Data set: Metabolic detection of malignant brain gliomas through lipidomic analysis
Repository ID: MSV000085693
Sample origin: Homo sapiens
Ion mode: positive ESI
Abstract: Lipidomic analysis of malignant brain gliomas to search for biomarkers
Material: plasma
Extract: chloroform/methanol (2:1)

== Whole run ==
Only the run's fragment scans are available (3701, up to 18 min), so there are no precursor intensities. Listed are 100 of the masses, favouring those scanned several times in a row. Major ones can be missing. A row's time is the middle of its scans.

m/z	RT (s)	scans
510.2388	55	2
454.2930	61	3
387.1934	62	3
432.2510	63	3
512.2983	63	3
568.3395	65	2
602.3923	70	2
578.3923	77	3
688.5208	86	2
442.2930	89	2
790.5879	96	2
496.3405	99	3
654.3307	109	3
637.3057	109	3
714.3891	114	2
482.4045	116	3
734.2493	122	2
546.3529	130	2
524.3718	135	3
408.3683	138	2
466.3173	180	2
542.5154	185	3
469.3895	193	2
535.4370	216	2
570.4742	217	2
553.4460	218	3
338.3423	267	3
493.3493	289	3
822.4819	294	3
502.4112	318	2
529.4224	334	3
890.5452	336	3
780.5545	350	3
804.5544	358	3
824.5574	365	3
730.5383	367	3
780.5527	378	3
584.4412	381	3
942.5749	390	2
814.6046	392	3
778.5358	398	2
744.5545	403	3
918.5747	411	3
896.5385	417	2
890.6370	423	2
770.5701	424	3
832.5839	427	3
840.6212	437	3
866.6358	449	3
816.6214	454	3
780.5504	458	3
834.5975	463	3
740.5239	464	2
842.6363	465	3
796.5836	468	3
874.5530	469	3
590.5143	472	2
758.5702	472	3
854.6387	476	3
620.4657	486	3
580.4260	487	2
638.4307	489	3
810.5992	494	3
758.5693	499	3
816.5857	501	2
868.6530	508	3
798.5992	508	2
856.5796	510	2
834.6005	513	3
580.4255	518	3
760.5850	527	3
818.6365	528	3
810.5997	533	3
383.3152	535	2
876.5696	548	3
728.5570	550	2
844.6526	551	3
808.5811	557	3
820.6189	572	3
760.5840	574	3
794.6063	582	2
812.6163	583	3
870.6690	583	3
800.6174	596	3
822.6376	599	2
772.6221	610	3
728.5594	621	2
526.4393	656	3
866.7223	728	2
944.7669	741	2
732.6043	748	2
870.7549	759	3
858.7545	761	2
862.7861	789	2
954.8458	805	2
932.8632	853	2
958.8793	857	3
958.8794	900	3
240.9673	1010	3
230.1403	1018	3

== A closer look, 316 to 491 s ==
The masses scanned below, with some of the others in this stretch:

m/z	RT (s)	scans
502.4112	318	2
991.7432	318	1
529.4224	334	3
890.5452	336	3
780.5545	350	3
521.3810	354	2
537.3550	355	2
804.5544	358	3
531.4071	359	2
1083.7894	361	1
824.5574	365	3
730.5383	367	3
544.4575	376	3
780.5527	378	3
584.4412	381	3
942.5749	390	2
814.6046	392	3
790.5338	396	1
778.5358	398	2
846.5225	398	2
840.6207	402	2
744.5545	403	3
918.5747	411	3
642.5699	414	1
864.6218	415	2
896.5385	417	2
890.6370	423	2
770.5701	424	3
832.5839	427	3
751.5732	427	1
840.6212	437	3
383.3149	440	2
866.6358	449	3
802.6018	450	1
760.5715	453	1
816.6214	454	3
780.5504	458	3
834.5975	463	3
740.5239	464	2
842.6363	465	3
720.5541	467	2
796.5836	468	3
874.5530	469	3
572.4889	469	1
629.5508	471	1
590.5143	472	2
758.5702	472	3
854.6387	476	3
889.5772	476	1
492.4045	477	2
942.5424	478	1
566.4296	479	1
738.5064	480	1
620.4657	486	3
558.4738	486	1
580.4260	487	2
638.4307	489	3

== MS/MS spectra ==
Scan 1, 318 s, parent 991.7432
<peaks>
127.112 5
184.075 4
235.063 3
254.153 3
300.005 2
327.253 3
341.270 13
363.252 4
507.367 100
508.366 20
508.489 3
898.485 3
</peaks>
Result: Best ion formula, uncertain: C56H104NaO12+.
Peaks: 341.270: C20H37O4+; 127.112: C8H15O+

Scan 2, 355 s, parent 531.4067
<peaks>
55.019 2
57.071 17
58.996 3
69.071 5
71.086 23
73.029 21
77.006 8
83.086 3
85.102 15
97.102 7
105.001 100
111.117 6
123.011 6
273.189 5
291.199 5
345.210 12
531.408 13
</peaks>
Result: Level 3: C30H58O5S | [M+H]+ | CCCCCCCCCCCCOC(=O)CCSCCC(=O)OCCCCCCC(O)CCCCC or isomer Chain isomers are possible. Class: Organic acids and derivatives / Carboxylic acids and derivatives.
Peaks: 531.408: precursor; 345.210: C18H33O4S+; 291.199: C15H31O3S+; 273.189: C15H29O2S+; 123.011: C3H7O3S+; 111.117: C8H15+; 105.001: C3H5O2S+; 97.102: C7H13+; 85.102: C6H13+; 83.086: C6H11+; 77.006: C2H5OS+; 73.029: C3H5O2+; 71.086: C5H11+

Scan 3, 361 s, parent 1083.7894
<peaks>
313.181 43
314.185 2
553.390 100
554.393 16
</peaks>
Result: Appears at about the same time as scan 2, and the two masses fit one molecule, C30H58O5S, as [M+H]+ there and [2M+Na]+ here. The ion is then C60H116NaO10S2+.

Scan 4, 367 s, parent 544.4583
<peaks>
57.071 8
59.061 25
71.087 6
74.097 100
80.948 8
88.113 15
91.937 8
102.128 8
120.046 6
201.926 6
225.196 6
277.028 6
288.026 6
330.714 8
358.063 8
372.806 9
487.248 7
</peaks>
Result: Composition C31H62NO6+; not identified further. Confidence 0.96. Class: Glycerolipids. A better scan would help confirm this.
Peaks: 71.087: C5H11+; 57.071: C4H9+

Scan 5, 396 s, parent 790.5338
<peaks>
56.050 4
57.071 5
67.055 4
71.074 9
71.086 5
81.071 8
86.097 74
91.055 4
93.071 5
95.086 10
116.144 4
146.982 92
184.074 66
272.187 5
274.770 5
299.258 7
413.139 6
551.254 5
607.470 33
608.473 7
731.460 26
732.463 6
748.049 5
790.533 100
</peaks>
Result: Ion C43H78NNaO8P+, likely [M+Na]+ of C43H78NO8P; structure open. Confidence 0.91. Class: Glycerophospholipids.
Peaks: 790.533: precursor; 299.258: C18H35O3+; 272.187: C14H26NO4+; 146.982: C2H5NaO4P+; 116.144: C7H18N+; 95.086: C7H11+; 93.071: C7H9+; 91.055: C7H7+; 86.097: C5H12N+; 81.071: C6H9+; 71.086: C5H11+; 67.055: C5H7+; 57.071: C4H9+; 56.050: C3H6N+

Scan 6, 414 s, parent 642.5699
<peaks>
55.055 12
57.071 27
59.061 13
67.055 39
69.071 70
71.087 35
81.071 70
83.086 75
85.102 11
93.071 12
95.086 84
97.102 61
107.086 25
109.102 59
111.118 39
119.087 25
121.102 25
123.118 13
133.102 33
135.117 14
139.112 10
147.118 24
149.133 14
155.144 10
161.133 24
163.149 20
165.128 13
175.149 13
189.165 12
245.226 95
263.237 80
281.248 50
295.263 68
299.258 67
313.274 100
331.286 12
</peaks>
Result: Best ion formula, uncertain: C38H76NO6+. Confidence 0.60.
Peaks: 331.286: C19H39O4+; 313.274: C19H37O3+; 299.258: C18H35O3+; 295.263: C19H35O2+; 281.248: C18H33O2+; 263.237: C18H31O+; 245.226: C18H29+; 189.165: C14H21+; 175.149: C13H19+; 165.128: C11H17O+; 163.149: C12H19+; 161.133: C12H17+; 155.144: C10H19O+; 149.133: C11H17+; 147.118: C11H15+; 139.112: C9H15O+; 135.117: C10H15+; 133.102: C10H13+; 123.118: C9H15+; 121.102: C9H13+; 119.087: C9H11+; 111.118: C8H15+; 109.102: C8H13+; 107.086: C8H11+; 97.102: C7H13+; 95.086: C7H11+; 93.071: C7H9+; 85.102: C6H13+; 83.086: C6H11+; 81.071: C6H9+; 71.087: C5H11+; 69.071: C5H9+; 67.055: C5H7+; 57.071: C4H9+; 55.055: C4H7+

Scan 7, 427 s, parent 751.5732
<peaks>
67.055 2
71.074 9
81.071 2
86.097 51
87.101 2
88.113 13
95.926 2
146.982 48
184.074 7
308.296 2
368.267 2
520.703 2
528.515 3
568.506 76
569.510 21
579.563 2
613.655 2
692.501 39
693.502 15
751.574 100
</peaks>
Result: Composition C41H81N2NaO6P+; not identified further. Confidence 0.99. Class: Sphingolipids.
Peaks: 751.574: precursor; 692.501: C38H72NNaO6P+ loss of C3H9N; 146.982: C2H5NaO4P+; 88.113: C5H14N+; 86.097: C5H12N+

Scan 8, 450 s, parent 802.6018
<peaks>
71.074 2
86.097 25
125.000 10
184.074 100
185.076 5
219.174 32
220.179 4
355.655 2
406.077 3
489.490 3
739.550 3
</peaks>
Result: Probably PC 36:2;O, C44H84NO9P, as [M+H]+. A better scan would help confirm this. Confidence 0.72.
Peaks: 219.174: C15H23O+; 184.074: C5H15NO4P+; 125.000: C2H6O4P+; 86.097: C5H12N+

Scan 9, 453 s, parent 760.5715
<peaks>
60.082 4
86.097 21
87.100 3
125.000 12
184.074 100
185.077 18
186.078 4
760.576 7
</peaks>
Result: Tentatively the lipid PC 34:2 (C42H80NO8P, [M+H]+). The selected precursor is its M+2 isotope peak. Confidence 0.55.

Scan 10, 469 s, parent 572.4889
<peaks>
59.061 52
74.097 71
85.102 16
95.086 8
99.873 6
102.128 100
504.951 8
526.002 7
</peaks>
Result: Low-mass fragments fit 102.128 C6H16N+, 95.086 C7H11+, 85.102 C6H13+, 74.097 C4H12N+, 59.061 C2H7N2+. No formula scored well. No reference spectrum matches.

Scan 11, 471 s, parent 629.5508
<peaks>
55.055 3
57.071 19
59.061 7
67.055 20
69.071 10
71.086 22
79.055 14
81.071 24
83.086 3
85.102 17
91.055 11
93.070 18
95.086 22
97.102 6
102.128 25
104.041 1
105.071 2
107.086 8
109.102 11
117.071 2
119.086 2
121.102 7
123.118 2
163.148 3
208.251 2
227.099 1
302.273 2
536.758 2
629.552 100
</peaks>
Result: Best ion formula, uncertain: C41H73O4+. A better scan would help confirm this. Confidence 0.72.
Peaks: 629.552: precursor; 163.148: C12H19+; 123.118: C9H15+; 121.102: C9H13+; 119.086: C9H11+; 117.071: C9H9+; 109.102: C8H13+; 107.086: C8H11+; 105.071: C8H9+; 97.102: C7H13+; 95.086: C7H11+; 93.070: C7H9+; 91.055: C7H7+; 85.102: C6H13+; 83.086: C6H11+; 81.071: C6H9+; 79.055: C6H7+; 71.086: C5H11+; 69.071: C5H9+; 67.055: C5H7+; 57.071: C4H9+; 55.055: C4H7+

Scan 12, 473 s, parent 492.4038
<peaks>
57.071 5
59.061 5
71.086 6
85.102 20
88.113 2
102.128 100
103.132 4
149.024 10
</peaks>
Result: Best ion formula, uncertain: C30H54NO4+. Confidence 0.81.
Peaks: 149.024: C8H5O3+; 85.102: C6H13+; 71.086: C5H11+; 57.071: C4H9+

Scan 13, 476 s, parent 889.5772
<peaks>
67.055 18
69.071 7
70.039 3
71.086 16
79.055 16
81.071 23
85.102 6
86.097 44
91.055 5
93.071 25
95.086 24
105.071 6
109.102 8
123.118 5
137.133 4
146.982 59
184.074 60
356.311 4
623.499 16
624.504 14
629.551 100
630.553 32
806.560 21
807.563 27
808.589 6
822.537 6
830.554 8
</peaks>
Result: Low-mass fragments fit 109.102 C8H13+, 105.071 C8H9+, 95.086 C7H11+, 93.071 C7H9+, 91.055 C7H7+, 86.097 C5H12N+, 85.102 C6H13+, 81.071 C6H9+, 79.055 C6H7+, 71.086 C5H11+, 69.071 C5H9+, 67.055 C5H7+. No formula scored well. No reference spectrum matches.

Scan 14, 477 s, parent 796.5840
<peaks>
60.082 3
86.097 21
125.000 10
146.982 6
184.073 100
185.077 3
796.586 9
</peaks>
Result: Ion C45H83NO8P+, likely [M+H]+ of C45H82NO8P; structure open. Confidence 0.95. Class: Glycerophospholipids.
Peaks: 796.586: precursor; 184.073: C5H15NO4P+; 125.000: C2H6O4P+; 86.097: C5H12N+

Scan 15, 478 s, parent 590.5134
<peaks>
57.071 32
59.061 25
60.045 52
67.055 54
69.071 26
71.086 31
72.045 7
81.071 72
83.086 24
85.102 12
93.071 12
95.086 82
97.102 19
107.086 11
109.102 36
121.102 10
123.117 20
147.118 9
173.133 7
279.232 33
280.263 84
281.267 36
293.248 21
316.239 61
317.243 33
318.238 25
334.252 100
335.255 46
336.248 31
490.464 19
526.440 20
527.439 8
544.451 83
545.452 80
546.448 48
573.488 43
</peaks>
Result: Best ion formula, uncertain: C37H68NO4+. A better scan would help confirm this. Confidence 0.78.
Peaks: 573.488: C37H65O4+ loss of NH3; 544.451: C35H60O4+•; 526.440: C35H58O3+•; 490.464: C32H60NO2+; 334.252: C21H34O3+•; 316.239: C21H32O2+•; 293.248: C19H33O2+; 280.263: C18H34NO+; 279.232: C18H31O2+; 173.133: C13H17+; 147.118: C11H15+; 123.117: C9H15+; 121.102: C9H13+; 109.102: C8H13+; 107.086: C8H11+; 97.102: C7H13+; 95.086: C7H11+; 93.071: C7H9+; 85.102: C6H13+; 83.086: C6H11+; 81.071: C6H9+; 71.086: C5H11+; 69.071: C5H9+; 67.055: C5H7+; 57.071: C4H9+

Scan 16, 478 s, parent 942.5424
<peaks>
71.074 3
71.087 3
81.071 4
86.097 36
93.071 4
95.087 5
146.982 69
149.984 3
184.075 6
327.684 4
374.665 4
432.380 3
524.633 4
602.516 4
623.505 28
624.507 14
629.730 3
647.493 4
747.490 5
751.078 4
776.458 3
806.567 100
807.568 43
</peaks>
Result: Low-mass fragments fit 95.087 C7H11+, 86.097 C5H12N+. No formula scored well. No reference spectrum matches.

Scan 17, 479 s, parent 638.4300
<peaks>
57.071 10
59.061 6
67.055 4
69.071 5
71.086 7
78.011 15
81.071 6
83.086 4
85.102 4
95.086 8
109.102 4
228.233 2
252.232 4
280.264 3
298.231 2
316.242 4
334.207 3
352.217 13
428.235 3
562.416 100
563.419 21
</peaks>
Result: Low-mass fragments fit 95.086 C7H11+, 81.071 C6H9+, 71.086 C5H11+, 69.071 C5H9+, 59.061 C2H7N2+, 57.071 C4H9+. No formula scored well. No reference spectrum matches.

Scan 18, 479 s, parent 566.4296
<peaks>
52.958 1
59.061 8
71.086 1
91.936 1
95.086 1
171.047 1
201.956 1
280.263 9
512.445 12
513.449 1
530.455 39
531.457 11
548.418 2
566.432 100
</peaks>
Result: Mass differences fit HCl to 530.455. Low-mass fragments fit 59.061 C2H7N2+. No formula scored well. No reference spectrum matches.

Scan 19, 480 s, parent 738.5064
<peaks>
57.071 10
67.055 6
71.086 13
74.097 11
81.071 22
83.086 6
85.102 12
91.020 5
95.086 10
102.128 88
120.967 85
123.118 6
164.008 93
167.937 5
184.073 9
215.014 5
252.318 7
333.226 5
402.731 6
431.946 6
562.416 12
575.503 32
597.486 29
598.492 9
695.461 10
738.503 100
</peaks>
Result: Composition C39H74NNaO8P+; not identified further. Confidence 0.93. Class: Glycerophospholipids. This ion alone may not settle the call.
Peaks: 738.503: precursor; 695.461: C37H69NaO8P+ loss of C2H5N; 597.486: C37H66NaO4+; 164.008: C2H8NNaO4P+; 123.118: C9H15+; 102.128: C6H16N+; 95.086: C7H11+; 85.102: C6H13+; 83.086: C6H11+; 81.071: C6H9+; 74.097: C4H12N+; 71.086: C5H11+; 67.055: C5H7+; 57.071: C4H9+

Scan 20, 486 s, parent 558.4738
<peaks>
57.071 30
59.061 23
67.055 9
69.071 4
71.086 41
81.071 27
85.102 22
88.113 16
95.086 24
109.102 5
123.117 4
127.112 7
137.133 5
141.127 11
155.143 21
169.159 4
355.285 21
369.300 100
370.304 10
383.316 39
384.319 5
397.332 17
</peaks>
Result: Ion C32H64NO6+, likely [M+NH4]+ of C32H60O6; structure open. Confidence 1.00. Class: Glycerolipids.
Peaks: 397.332: C24H45O4+; 383.316: C23H43O4+; 369.300: C22H41O4+; 355.285: C21H39O4+; 155.143: C10H19O+; 141.127: C9H17O+; 137.133: C10H17+; 127.112: C8H15O+; 109.102: C8H13+; 95.086: C7H11+; 85.102: C6H13+; 81.071: C6H9+; 71.086: C5H11+; 67.055: C5H7+; 57.071: C4H9+

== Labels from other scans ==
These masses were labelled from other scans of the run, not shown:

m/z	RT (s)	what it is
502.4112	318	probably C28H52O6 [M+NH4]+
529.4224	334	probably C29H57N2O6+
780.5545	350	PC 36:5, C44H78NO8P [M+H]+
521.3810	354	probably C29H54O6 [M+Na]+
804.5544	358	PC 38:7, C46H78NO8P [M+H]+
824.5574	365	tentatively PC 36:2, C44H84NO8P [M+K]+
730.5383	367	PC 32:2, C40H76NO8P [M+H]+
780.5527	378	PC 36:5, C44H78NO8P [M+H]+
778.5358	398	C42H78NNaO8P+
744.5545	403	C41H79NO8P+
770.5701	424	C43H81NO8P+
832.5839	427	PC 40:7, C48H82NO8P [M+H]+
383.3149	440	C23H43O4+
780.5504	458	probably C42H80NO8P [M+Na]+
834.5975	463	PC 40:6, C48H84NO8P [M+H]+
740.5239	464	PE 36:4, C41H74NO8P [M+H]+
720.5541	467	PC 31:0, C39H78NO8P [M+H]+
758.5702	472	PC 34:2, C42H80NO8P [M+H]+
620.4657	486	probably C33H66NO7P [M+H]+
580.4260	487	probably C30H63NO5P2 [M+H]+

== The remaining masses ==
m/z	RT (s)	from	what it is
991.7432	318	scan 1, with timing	probably [2M+Na]+ of the molecule that gives 502.4112 (C28H52O6)
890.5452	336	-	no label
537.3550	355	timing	probably [M+K]+ of the molecule that gives 521.3810 (C29H54O6)
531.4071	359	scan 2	tentatively CCCCCCCCCCCCOC(=O)CCSCCC(=O)OCCCCCCC(O)CCCCC or an isomer, C30H58O5S [M+H]+, usually a lab contaminant
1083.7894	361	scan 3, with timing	probably [2M+Na]+ of the molecule that gives 531.4071 (tentatively CCCCCCCCCCCCOC(=O)CCSCCC(=O)OCCCCCCC(O)CCCCC or an isomer), usually a lab contaminant
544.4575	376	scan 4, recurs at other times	probably C31H62NO6+ (perhaps background, or a peak's tail)
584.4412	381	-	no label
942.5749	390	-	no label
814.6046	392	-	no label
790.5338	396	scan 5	probably C43H78NO8P [M+Na]+
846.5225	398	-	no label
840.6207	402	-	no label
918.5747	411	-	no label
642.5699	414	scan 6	tentatively C38H76NO6+
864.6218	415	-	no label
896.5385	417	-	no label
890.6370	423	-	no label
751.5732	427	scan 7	C41H81N2NaO6P+
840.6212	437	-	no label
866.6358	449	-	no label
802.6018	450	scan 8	likely PC 36:2;O, C44H84NO9P [M+H]+
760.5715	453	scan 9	perhaps an isotope peak of C42H81NO8P+
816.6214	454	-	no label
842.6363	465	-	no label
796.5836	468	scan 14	probably C45H82NO8P [M+H]+
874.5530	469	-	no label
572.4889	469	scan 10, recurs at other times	no label (perhaps background, or a peak's tail)
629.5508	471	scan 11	tentatively C41H73O4+
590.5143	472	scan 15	tentatively C37H68NO4+
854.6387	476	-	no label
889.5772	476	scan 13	no label
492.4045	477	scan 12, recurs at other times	tentatively C30H54NO4+ (perhaps background, or a peak's tail)
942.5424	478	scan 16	no label
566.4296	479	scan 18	no label
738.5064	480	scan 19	probably C39H74NNaO8P+
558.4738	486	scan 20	probably C32H60O6 [M+NH4]+
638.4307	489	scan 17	no label

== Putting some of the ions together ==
- At 318 s, 2 masses probably come from one molecule, C28H52O6: 502.4112 [M+NH4]+ and 991.7432 [2M+Na]+.
- At 354 s, 2 masses probably come from one molecule, C29H54O6: 521.3810 [M+Na]+ and 537.3550 [M+K]+.
- At 359 s, 2 masses probably come from one molecule, tentatively CCCCCCCCCCCCOC(=O)CCSCCC(=O)OCCCCCCC(O)CCCCC or an isomer (C30H58O5S), usually a lab contaminant: 531.4071 [M+H]+ and 1083.7894 [2M+Na]+.